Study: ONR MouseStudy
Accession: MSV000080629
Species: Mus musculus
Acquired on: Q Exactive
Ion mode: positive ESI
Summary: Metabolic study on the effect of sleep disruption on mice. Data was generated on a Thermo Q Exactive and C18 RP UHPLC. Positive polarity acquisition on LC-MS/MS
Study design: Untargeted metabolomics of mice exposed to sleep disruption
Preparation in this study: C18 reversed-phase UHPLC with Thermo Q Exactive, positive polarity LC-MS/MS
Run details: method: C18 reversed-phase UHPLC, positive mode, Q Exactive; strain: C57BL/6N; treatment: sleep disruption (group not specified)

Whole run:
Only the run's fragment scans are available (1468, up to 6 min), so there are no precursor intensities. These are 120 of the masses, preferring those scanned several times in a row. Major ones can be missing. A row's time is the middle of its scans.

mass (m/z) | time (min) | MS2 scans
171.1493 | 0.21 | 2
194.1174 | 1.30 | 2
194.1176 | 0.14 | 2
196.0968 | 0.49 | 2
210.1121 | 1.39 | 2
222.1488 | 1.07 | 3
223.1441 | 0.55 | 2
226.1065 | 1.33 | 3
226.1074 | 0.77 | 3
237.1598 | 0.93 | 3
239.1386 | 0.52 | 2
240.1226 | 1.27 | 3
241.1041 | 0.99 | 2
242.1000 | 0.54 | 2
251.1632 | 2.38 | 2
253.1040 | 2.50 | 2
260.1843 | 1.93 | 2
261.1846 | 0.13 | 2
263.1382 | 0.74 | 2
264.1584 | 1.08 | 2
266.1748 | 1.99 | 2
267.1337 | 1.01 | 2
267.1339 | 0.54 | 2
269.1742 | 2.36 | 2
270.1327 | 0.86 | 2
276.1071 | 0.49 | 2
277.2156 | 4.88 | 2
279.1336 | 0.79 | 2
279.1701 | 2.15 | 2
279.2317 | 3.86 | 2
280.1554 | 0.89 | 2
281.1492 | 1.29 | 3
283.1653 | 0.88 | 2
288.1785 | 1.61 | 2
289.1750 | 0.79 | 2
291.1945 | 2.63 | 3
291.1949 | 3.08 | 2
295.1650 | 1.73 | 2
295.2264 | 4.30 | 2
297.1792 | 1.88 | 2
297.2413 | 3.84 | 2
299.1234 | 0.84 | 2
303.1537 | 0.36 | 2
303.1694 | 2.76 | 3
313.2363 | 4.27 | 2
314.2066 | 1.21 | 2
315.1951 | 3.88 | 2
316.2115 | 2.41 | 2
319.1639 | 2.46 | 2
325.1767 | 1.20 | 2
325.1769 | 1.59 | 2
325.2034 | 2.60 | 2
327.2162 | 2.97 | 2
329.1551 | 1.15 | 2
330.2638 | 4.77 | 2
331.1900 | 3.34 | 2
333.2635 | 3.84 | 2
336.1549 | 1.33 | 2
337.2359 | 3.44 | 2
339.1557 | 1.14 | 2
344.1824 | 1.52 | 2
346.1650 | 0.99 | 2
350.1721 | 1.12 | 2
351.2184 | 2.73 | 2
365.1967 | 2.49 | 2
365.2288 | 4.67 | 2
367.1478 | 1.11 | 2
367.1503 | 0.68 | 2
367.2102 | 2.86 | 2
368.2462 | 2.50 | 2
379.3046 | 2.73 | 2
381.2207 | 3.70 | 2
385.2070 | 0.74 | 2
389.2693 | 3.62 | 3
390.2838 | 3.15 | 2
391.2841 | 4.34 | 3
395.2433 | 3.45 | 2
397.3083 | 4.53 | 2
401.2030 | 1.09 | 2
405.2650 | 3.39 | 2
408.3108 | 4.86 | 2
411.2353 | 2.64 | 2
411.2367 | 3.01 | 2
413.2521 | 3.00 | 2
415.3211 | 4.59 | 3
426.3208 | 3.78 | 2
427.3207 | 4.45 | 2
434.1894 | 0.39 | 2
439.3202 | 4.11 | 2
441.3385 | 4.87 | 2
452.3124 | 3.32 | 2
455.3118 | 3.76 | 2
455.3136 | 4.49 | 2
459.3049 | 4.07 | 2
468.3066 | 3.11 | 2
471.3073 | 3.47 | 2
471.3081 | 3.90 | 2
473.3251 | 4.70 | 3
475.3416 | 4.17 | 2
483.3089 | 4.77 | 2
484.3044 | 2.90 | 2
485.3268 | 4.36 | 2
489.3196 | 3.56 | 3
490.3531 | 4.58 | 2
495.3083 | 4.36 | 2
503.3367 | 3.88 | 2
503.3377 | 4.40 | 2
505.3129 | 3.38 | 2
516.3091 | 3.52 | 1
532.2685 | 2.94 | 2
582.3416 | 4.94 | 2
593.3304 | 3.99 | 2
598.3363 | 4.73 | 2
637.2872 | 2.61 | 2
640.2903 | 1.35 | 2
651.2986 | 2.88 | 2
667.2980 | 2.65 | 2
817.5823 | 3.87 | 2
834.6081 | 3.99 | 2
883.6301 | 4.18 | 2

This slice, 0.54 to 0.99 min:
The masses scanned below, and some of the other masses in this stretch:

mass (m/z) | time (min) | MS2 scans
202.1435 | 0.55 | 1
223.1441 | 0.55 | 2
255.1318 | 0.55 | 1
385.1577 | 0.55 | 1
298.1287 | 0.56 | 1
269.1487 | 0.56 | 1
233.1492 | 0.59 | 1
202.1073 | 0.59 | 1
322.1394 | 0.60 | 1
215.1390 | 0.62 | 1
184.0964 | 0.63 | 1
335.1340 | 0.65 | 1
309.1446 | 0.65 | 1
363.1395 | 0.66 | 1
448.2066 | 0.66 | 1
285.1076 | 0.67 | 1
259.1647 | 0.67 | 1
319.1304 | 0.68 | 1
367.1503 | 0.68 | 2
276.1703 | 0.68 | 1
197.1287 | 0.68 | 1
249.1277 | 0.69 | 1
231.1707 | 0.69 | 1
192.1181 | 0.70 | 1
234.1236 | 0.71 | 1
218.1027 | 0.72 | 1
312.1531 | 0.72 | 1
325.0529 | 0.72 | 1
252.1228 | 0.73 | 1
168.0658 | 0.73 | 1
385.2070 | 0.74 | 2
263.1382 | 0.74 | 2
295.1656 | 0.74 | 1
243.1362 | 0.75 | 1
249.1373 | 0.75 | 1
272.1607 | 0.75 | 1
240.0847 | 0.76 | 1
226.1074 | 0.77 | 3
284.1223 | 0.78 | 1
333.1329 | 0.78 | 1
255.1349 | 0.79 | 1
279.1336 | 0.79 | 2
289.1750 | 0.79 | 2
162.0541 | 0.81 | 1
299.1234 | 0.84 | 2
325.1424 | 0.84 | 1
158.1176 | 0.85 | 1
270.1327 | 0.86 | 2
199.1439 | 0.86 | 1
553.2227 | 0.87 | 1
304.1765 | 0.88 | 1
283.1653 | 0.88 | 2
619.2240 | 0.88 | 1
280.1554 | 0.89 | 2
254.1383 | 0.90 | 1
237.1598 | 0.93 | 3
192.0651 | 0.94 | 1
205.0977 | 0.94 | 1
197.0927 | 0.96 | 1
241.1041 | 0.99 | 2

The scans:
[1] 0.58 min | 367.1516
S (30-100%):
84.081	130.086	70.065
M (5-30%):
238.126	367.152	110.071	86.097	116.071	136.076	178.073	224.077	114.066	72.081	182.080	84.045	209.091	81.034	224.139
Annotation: Likely formula C17H22N2O7 ([M+H]+, ion C17H23N2O7+). A better scan would help confirm this. Confidence 0.78.
Assigned peaks: 367.152 C17H23N2O7+ precursor; 224.077 C7H14NO7+; 209.091 C10H13N2O3+; 182.080 C9H12NO3+; 178.073 C9H10N2O2+•; 136.076 C8H10NO+; 130.086 C6H12NO2+; 116.071 C5H10NO2+; 86.097 C5H12N+; 84.081 C5H10N+; 84.045 C4H6NO+; 81.034 C5H5O+; 72.081 C4H10N+; 70.065 C4H8N+

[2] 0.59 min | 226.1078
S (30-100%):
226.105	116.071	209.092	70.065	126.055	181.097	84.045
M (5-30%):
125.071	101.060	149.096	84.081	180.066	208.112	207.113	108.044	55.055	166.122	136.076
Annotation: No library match. No formula scored well. Neutral losses: C2H6O to 180.066. By mass alone: 149.096 C10H13O+, 136.076 C8H10NO+, 116.071 C5H10NO2+, 84.081 C5H10N+, 84.045 C4H6NO+, 70.065 C4H8N+, 55.055 C4H7+. Possible markers: 136.076 (tyrosine immonium), 84.081 (lysine or pipecolate immonium), 84.045 (glutamate or glutamine fragment).

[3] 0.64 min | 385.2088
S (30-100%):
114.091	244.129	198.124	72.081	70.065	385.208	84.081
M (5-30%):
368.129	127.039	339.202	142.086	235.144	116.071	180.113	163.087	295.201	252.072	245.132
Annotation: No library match. Ranked ion formulas (unconfirmed): C17H29N4O6+ 0.36. Neutral losses: CH2O2 to 339.202. By mass alone: 142.086 C7H12NO2+, 116.071 C5H10NO2+, 84.081 C5H10N+, 72.081 C4H10N+, 70.065 C4H8N+. Possible markers: 84.081 (lysine or pipecolate immonium), 70.065 (proline immonium).

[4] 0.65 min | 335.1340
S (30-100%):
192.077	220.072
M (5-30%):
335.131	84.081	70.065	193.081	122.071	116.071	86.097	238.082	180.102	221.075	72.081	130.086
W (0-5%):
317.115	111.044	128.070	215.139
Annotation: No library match. Ranked ion formulas (unconfirmed): C15H19N4O5+ 0.10. By mass alone: 122.071 C6H8N3+, 116.071 C5H10NO2+, 86.097 C5H12N+, 84.081 C5H10N+, 72.081 C4H10N+, 70.065 C4H8N+.

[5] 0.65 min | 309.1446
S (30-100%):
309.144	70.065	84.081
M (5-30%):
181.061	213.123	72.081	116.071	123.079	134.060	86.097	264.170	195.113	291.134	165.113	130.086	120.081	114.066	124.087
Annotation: Best ion formula, uncertain: C15H21N2O5+. A better scan would help confirm this. Confidence 0.79.
Assigned peaks: 309.144 C15H21N2O5+ precursor; 291.134 C15H19N2O4+ (loss of H2O); 213.123 C10H17N2O3+ (loss of C5H4O2); 195.113 C10H15N2O2+; 181.061 C8H9N2O3+; 134.060 C8H8NO+; 130.086 C6H12NO2+; 120.081 C8H10N+; 116.071 C5H10NO2+; 86.097 C5H12N+; 84.081 C5H10N+; 72.081 C4H10N+; 70.065 C4H8N+

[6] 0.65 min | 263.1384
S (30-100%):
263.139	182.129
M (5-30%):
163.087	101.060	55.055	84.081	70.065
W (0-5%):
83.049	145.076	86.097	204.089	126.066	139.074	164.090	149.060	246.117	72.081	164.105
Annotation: Likely formula C14H18N2O3 ([M+H]+, ion C14H19N2O3+). A better scan would help confirm this. Confidence 0.72.
Assigned peaks: 263.139 C14H19N2O3+ precursor; 163.087 C9H11N2O+; 149.060 C9H9O2+; 145.076 C9H9N2+; 101.060 C5H9O2+; 86.097 C5H12N+; 84.081 C5H10N+; 83.049 C5H7O+; 72.081 C4H10N+; 70.065 C4H8N+; 55.055 C4H7+

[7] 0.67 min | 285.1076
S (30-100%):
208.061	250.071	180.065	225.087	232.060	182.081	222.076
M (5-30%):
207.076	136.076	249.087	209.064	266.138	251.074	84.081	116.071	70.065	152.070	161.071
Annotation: Ion formula C12H17N2O6+; adduct and structure open. Confidence 0.99.
Assigned peaks: 250.071 C12H12NO5+ (loss of H2O + NH3); 249.087 C12H13N2O4+ (loss of 2 H2O); 232.060 C12H10NO4+ (loss of 2 H2O + NH3); 225.087 C10H13N2O4+ (loss of C2H4O2); 222.076 C11H12NO4+ (loss of CH5NO2); 208.061 C10H10NO4+ (loss of C2H7NO2); 207.076 C10H11N2O3+ (loss of C2H6O3); 182.081 C9H12NO3+; 180.065 C9H10NO3+; 161.071 C9H9N2O+; 152.070 C8H10NO2+; 136.076 C8H10NO+; 116.071 C5H10NO2+; 84.081 C5H10N+; 70.065 C4H8N+

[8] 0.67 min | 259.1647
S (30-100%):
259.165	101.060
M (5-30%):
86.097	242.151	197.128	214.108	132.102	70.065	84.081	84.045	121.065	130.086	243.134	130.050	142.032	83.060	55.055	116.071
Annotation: Ion formula C12H23N2O4+; adduct and structure open. Confidence 0.99. Likely class: Carboxylic acids and derivatives.
Assigned peaks: 259.165 C12H23N2O4+ precursor; 243.134 C11H19N2O4+ (loss of CH4); 214.108 C10H16NO4+ (loss of C2H7N); 197.128 C10H17N2O2+ (loss of C2H6O2); 132.102 C6H14NO2+; 130.086 C6H12NO2+; 130.050 C5H8NO3+; 121.065 C8H9O+; 116.071 C5H10NO2+; 101.060 C5H9O2+; 86.097 C5H12N+; 84.081 C5H10N+; 84.045 C4H6NO+; 83.060 C4H7N2+; 70.065 C4H8N+; 55.055 C4H7+

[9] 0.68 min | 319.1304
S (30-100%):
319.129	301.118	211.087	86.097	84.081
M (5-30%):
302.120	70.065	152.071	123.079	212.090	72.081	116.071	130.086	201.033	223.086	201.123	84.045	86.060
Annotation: Likely formula C16H18N2O5 ([M+H]+, ion C16H19N2O5+). Confidence 0.76.
Possible structures for C16H18N2O5 [M+H]+ (probability): 11% 1-(9H-pyrido[3,4-b]indol-1-yl)pentane-1,2,3,4,5-pentol, OCC(O)C(O)C(O)C(O)c1nccc2c1[nH]c1ccccc12 (in silico); 6% OCc1cc2c([nH]c3ccccc32)c(C(O)C(O)C(O)CO)n1; 4% 1-(1H-perimidin-2-yl)pentane-1,2,3,4,5-pentol, OCC(O)C(O)C(O)C(O)C1=Nc2cccc3cccc(c23)N1; 79% something else
Assigned peaks: 319.129 C16H19N2O5+ precursor; 301.118 C16H17N2O4+ (loss of H2O); 223.086 C14H11N2O+; 211.087 C13H11N2O+; 152.071 C8H10NO2+; 130.086 C6H12NO2+; 116.071 C5H10NO2+; 86.097 C5H12N+; 86.060 C4H8NO+; 84.081 C5H10N+; 84.045 C4H6NO+; 72.081 C4H10N+; 70.065 C4H8N+

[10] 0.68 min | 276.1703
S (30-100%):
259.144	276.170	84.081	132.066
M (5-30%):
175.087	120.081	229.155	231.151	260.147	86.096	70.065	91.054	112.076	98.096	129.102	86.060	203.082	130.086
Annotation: Best ion formula, uncertain: C15H22N3O2+. Confidence 0.74.
Assigned peaks: 276.170 C15H22N3O2+ precursor; 259.144 C15H19N2O2+ (loss of NH3); 203.082 C11H11N2O2+ (loss of C4H11N); 175.087 C10H11N2O+; 130.086 C6H12NO2+; 129.102 C6H13N2O+; 120.081 C8H10N+; 112.076 C6H10NO+; 98.096 C6H12N+; 91.054 C7H7+; 86.096 C5H12N+; 86.060 C4H8NO+; 84.081 C5H10N+; 70.065 C4H8N+

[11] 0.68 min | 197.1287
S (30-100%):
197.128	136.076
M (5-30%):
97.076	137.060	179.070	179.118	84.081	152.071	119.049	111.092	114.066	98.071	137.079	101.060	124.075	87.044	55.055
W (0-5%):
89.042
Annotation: Ion formula C10H17N2O2+; adduct and structure open. Confidence 0.98.
Assigned peaks: 197.128 C10H17N2O2+ precursor; 179.118 C10H15N2O+ (loss of H2O); 152.071 C8H10NO2+ (loss of C2H7N); 137.060 C8H9O2+ (loss of C2H8N2); 136.076 C8H10NO+ (loss of C2H7NO); 124.075 C7H10NO+ (loss of C3H7NO); 119.049 C8H7O+; 111.092 C6H11N2+ (loss of C4H6O2); 101.060 C5H9O2+ (loss of C5H8N2); 97.076 C5H9N2+; 87.044 C4H7O2+; 84.081 C5H10N+; 55.055 C4H7+

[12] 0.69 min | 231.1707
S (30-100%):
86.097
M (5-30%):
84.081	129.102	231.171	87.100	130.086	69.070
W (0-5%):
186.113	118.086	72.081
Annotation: Likely formula C11H22N2O3 ([M+H]+, ion C11H23N2O3+). Confidence 0.98.
Assigned peaks: 231.171 C11H23N2O3+ precursor; 130.086 C6H12NO2+; 129.102 C6H13N2O+; 86.097 C5H12N+; 84.081 C5H10N+; 69.070 C5H9+

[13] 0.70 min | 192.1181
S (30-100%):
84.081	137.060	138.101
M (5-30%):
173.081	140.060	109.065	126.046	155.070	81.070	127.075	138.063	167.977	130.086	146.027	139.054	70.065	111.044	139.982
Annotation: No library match. No formula scored well. By mass alone: 84.081 C5H10N+, 70.065 C4H8N+. Possible markers: 84.081 (lysine or pipecolate immonium).

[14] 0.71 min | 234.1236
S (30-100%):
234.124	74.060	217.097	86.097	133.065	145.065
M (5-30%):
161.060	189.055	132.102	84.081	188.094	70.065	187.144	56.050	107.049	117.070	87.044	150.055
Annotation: Ion formula C12H16N3O2+; adduct and structure open. Confidence 0.98.
Assigned peaks: 234.124 C12H16N3O2+ precursor; 217.097 C12H13N2O2+ (loss of NH3); 188.094 C11H12N2O+•; 161.060 C10H9O2+ (loss of C2H7N3); 150.055 C8H8NO2+ (loss of C4H8N2); 145.065 C10H9O+ (loss of C2H7N3O); 133.065 C9H9O+; 117.070 C9H9+; 107.049 C7H7O+; 87.044 C4H7O2+; 86.097 C5H12N+; 84.081 C5H10N+; 74.060 C3H8NO+; 70.065 C4H8N+; 56.050 C3H6N+

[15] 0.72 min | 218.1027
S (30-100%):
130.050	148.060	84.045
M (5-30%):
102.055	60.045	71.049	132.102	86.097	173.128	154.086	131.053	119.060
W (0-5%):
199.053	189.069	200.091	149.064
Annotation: Likely formula C9H15NO5 ([M+H]+, ion C9H16NO5+). Confidence 0.95. Likely class: Carboxylic acids and derivatives.
Possible structures for C9H15NO5 [M+H]+ (probability): 42% 2-(butanoylamino)pentanedioic acid, CCCC(=O)NC(CCC(=O)O)C(=O)O; 58% something else
Assigned peaks: 200.091 C9H14NO4+ (loss of H2O); 154.086 C8H12NO2+ (loss of CH2O2 + H2O); 148.060 C5H10NO4+ (loss of C4H6O); 132.102 C6H14NO2+ (loss of C3H2O3); 130.050 C5H8NO3+ (loss of C4H8O2); 102.055 C4H8NO2+; 86.097 C5H12N+; 84.045 C4H6NO+; 71.049 C4H7O+; 60.045 C2H6NO+

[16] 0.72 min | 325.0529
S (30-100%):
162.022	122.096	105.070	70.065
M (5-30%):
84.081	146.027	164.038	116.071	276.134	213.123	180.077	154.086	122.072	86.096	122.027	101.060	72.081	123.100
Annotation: Tentatively N,N'-Diacetyl-L-cystine, CC(=O)NC(CSSCC(NC(C)=O)C(=O)O)C(=O)O or a related isomer (C10H16N2O6S2, [M+H]+). Confidence 0.58. Likely class: Carboxylic acids and derivatives.
Possible structures for C10H16N2O6S2 [M+H]+ (probability): 45% N,N'-Diacetyl-L-cystine, CC(=O)NC(CSSCC(NC(C)=O)C(=O)O)C(=O)O; 3% CC(SSC(C)C(=O)NCC(=O)O)C(=O)NCC(=O)O; 52% something else
Assigned peaks: 213.123 C10H17N2O3+; 164.038 C5H10NO3S+; 162.022 C5H8NO3S+; 154.086 C8H12NO2+; 146.027 C5H8NO2S+; 122.096 C8H12N+; 122.072 C8H10O+•; 122.027 C3H8NO2S+; 116.071 C5H10NO2+; 105.070 C8H9+; 101.060 C5H9O2+; 86.096 C5H12N+; 84.081 C5H10N+; 72.081 C4H10N+; 70.065 C4H8N+

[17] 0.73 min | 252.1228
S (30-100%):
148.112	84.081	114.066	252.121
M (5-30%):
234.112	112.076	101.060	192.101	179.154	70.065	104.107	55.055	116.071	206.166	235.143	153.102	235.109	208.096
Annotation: Likely formula C13H17NO4 ([M+H]+, ion C13H18NO4+). Confidence 0.93.
Assigned peaks: 252.121 C13H18NO4+ precursor; 234.112 C13H16NO3+ (loss of H2O); 208.096 C11H14NO3+ (loss of C2H4O); 192.101 C11H14NO2+ (loss of C2H4O2); 148.112 C10H14N+; 112.076 C6H10NO+; 104.107 C5H14NO+; 101.060 C5H9O2+; 84.081 C5H10N+; 70.065 C4H8N+; 55.055 C4H7+

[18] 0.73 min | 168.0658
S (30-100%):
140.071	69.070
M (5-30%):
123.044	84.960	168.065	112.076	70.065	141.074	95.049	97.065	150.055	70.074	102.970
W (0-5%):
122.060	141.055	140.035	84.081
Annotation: Ion formula C8H10NO3+; adduct and structure open. Confidence 0.99.
Assigned peaks: 168.065 C8H10NO3+ precursor; 150.055 C8H8NO2+ (loss of H2O); 140.071 C7H10NO2+ (loss of CO); 123.044 C7H7O2+ (loss of CH3NO); 122.060 C7H8NO+ (loss of CH2O2); 112.076 C6H10NO+ (loss of C2O2); 97.065 C6H9O+ (loss of C2HNO2); 95.049 C6H7O+ (loss of C2H3NO2); 70.065 C4H8N+ (loss of C4H2O3); 69.070 C5H9+ (loss of C3HNO3)

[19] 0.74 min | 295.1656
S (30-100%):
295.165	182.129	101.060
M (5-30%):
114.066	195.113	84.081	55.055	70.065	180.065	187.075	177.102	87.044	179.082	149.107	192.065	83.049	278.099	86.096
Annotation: Best ion formula, uncertain: C15H23N2O4+. A better scan would help confirm this. Confidence 0.60.
Assigned peaks: 295.165 C15H23N2O4+ precursor; 195.113 C10H15N2O2+; 192.065 C10H10NO3+; 187.075 C12H11O2+; 180.065 C9H10NO3+; 179.082 C9H11N2O2+; 177.102 C10H13N2O+; 149.107 C9H13N2+; 101.060 C5H9O2+; 87.044 C4H7O2+; 86.096 C5H12N+; 84.081 C5H10N+; 83.049 C5H7O+; 70.065 C4H8N+; 55.055 C4H7+

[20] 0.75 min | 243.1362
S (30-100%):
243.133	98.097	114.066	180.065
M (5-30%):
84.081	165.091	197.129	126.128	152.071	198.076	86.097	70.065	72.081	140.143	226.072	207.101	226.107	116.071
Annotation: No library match. No formula scored well. By mass alone: 140.143 C9H18N+, 126.128 C8H16N+, 98.097 C6H12N+, 86.097 C5H12N+, 84.081 C5H10N+, 72.081 C4H10N+, 70.065 C4H8N+. Possible markers: 86.097 (leucine or isoleucine immonium), 84.081 (lysine or pipecolate immonium), 70.065 (proline immonium).

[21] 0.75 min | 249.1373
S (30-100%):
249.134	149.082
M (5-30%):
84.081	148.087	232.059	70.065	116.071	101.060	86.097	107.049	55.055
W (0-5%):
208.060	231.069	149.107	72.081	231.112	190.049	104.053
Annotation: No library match. No formula scored well. By mass alone: 149.107 C9H13N2+, 116.071 C5H10NO2+, 101.060 C5H9O2+, 86.097 C5H12N+, 84.081 C5H10N+, 72.081 C4H10N+, 70.065 C4H8N+, 55.055 C4H7+. Possible markers: 86.097 (leucine or isoleucine immonium), 84.081 (lysine or pipecolate immonium), 70.065 (proline immonium).

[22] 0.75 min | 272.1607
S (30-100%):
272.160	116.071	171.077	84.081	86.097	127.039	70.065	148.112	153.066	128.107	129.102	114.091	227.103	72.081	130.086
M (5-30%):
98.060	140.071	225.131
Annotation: Best ion formula, uncertain: C12H22N3O4+. Confidence 0.55.
Assigned peaks: 272.160 C12H22N3O4+ precursor; 227.103 C10H15N2O4+ (loss of C2H7N); 171.077 C7H11N2O3+; 153.066 C7H9N2O2+; 148.112 C10H14N+; 140.071 C7H10NO2+; 130.086 C6H12NO2+; 129.102 C6H13N2O+; 128.107 C7H14NO+; 127.039 C6H7O3+; 116.071 C5H10NO2+; 114.091 C6H12NO+; 98.060 C5H8NO+; 86.097 C5H12N+; 84.081 C5H10N+; 72.081 C4H10N+; 70.065 C4H8N+

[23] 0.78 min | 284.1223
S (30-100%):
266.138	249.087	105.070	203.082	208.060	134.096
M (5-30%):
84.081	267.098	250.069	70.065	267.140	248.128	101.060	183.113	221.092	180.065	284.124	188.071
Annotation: Best ion formula, uncertain: C12H18N3O5+. A better scan would help confirm this. Confidence 0.88.
Assigned peaks: 284.124 C12H18N3O5+ precursor; 267.098 C12H15N2O5+ (loss of NH3); 249.087 C12H13N2O4+ (loss of H2O + NH3); 221.092 C11H13N2O3+ (loss of CH5NO2); 208.060 C10H10NO4+ (loss of C2H8N2O); 203.082 C11H11N2O2+; 188.071 C11H10NO2+; 183.113 C9H15N2O2+; 180.065 C9H10NO3+; 134.096 C9H12N+; 105.070 C8H9+; 101.060 C5H9O2+; 84.081 C5H10N+; 70.065 C4H8N+

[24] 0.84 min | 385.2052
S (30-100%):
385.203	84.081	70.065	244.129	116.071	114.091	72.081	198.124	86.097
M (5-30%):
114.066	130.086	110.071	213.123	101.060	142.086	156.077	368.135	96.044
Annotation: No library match. No formula scored well. By mass alone: 116.071 C5H10NO2+, 96.044 C5H6NO+, 86.097 C5H12N+, 84.081 C5H10N+, 72.081 C4H10N+, 70.065 C4H8N+. Possible markers: 86.097 (leucine or isoleucine immonium), 84.081 (lysine or pipecolate immonium), 70.065 (proline immonium).

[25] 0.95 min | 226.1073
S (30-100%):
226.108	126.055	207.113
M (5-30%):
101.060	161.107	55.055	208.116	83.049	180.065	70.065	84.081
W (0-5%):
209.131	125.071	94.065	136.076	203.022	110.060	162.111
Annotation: Likely formula C11H15NO4 ([M+H]+, ion C11H16NO4+). Confidence 0.77.
Possible structures for C11H15NO4 [M+H]+ (probability): 17% 5-(3-hydroxy-2-methyl-4-oxo-1-pyridinyl)pentanoic acid, Cc1c(O)c(=O)ccn1CCCCC(=O)O; 83% something else
Assigned peaks: 226.108 C11H16NO4+ precursor; 180.065 C9H10NO3+ (loss of C2H6O); 136.076 C8H10NO+ (loss of C3H6O3); 126.055 C6H8NO2+; 110.060 C6H8NO+; 101.060 C5H9O2+; 94.065 C6H8N+; 84.081 C5H10N+; 83.049 C5H7O+; 70.065 C4H8N+; 55.055 C4H7+

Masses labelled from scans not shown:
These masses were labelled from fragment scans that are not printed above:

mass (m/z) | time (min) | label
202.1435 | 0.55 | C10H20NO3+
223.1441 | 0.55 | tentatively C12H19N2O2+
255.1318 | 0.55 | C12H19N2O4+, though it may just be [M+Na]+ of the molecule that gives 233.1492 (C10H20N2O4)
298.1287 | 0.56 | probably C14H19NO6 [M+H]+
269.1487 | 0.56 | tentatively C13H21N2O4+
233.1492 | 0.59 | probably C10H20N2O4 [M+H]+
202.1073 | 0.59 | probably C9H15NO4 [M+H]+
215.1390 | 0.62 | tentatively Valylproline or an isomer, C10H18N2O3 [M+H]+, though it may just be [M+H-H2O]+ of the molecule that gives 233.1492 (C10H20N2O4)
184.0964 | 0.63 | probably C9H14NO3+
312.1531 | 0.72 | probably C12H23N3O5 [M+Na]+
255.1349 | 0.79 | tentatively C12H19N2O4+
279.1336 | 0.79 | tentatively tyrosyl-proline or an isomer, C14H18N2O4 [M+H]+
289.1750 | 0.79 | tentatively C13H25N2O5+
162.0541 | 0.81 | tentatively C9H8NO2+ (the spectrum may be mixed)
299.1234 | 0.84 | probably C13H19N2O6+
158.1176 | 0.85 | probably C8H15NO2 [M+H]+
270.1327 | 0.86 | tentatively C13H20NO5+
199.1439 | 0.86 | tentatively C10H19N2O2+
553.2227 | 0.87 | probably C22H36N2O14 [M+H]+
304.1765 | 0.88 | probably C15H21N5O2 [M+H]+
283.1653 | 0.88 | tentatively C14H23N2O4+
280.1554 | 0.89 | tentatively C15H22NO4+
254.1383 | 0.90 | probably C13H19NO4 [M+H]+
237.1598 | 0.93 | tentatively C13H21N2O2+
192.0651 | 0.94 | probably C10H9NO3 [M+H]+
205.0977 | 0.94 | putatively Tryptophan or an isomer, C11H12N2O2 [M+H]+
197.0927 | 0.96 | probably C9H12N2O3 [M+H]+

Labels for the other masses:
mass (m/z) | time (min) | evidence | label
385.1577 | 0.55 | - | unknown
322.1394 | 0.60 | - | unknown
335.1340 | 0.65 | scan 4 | unknown
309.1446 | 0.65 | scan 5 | tentatively C15H21N2O5+
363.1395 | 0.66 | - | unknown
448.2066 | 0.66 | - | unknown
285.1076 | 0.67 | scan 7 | C12H17N2O6+
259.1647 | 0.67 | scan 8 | C12H23N2O4+
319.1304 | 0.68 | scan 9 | probably C16H18N2O5 [M+H]+
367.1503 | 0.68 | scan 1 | probably C17H22N2O7 [M+H]+
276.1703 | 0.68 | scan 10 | tentatively C15H22N3O2+
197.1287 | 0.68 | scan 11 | C10H17N2O2+
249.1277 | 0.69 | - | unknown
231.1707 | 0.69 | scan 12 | probably C11H22N2O3 [M+H]+
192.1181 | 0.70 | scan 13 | unknown
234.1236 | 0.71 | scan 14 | C12H16N3O2+
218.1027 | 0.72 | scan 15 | probably C9H15NO5 [M+H]+
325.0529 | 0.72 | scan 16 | tentatively N,N'-Diacetyl-L-cystine or an isomer, C10H16N2O6S2 [M+H]+
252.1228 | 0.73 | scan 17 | probably C13H17NO4 [M+H]+
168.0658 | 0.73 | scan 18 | C8H10NO3+
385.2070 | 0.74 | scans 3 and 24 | unknown
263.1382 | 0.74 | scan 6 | probably C14H18N2O3 [M+H]+
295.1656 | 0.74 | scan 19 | tentatively C15H23N2O4+
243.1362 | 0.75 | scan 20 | unknown
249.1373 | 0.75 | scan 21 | unknown
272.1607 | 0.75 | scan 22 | tentatively C12H22N3O4+
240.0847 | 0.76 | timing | probably [M+Na]+ of the molecule that gives 218.1027 (C9H15NO5)
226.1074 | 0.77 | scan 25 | probably C11H15NO4 [M+H]+
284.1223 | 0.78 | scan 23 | tentatively C12H18N3O5+
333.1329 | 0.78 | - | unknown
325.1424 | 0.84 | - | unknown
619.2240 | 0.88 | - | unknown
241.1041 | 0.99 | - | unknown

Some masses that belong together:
- At 0.72 min, 2 masses probably come from one molecule, C9H15NO5: 218.1027 [M+H]+ and 240.0847 [M+Na]+.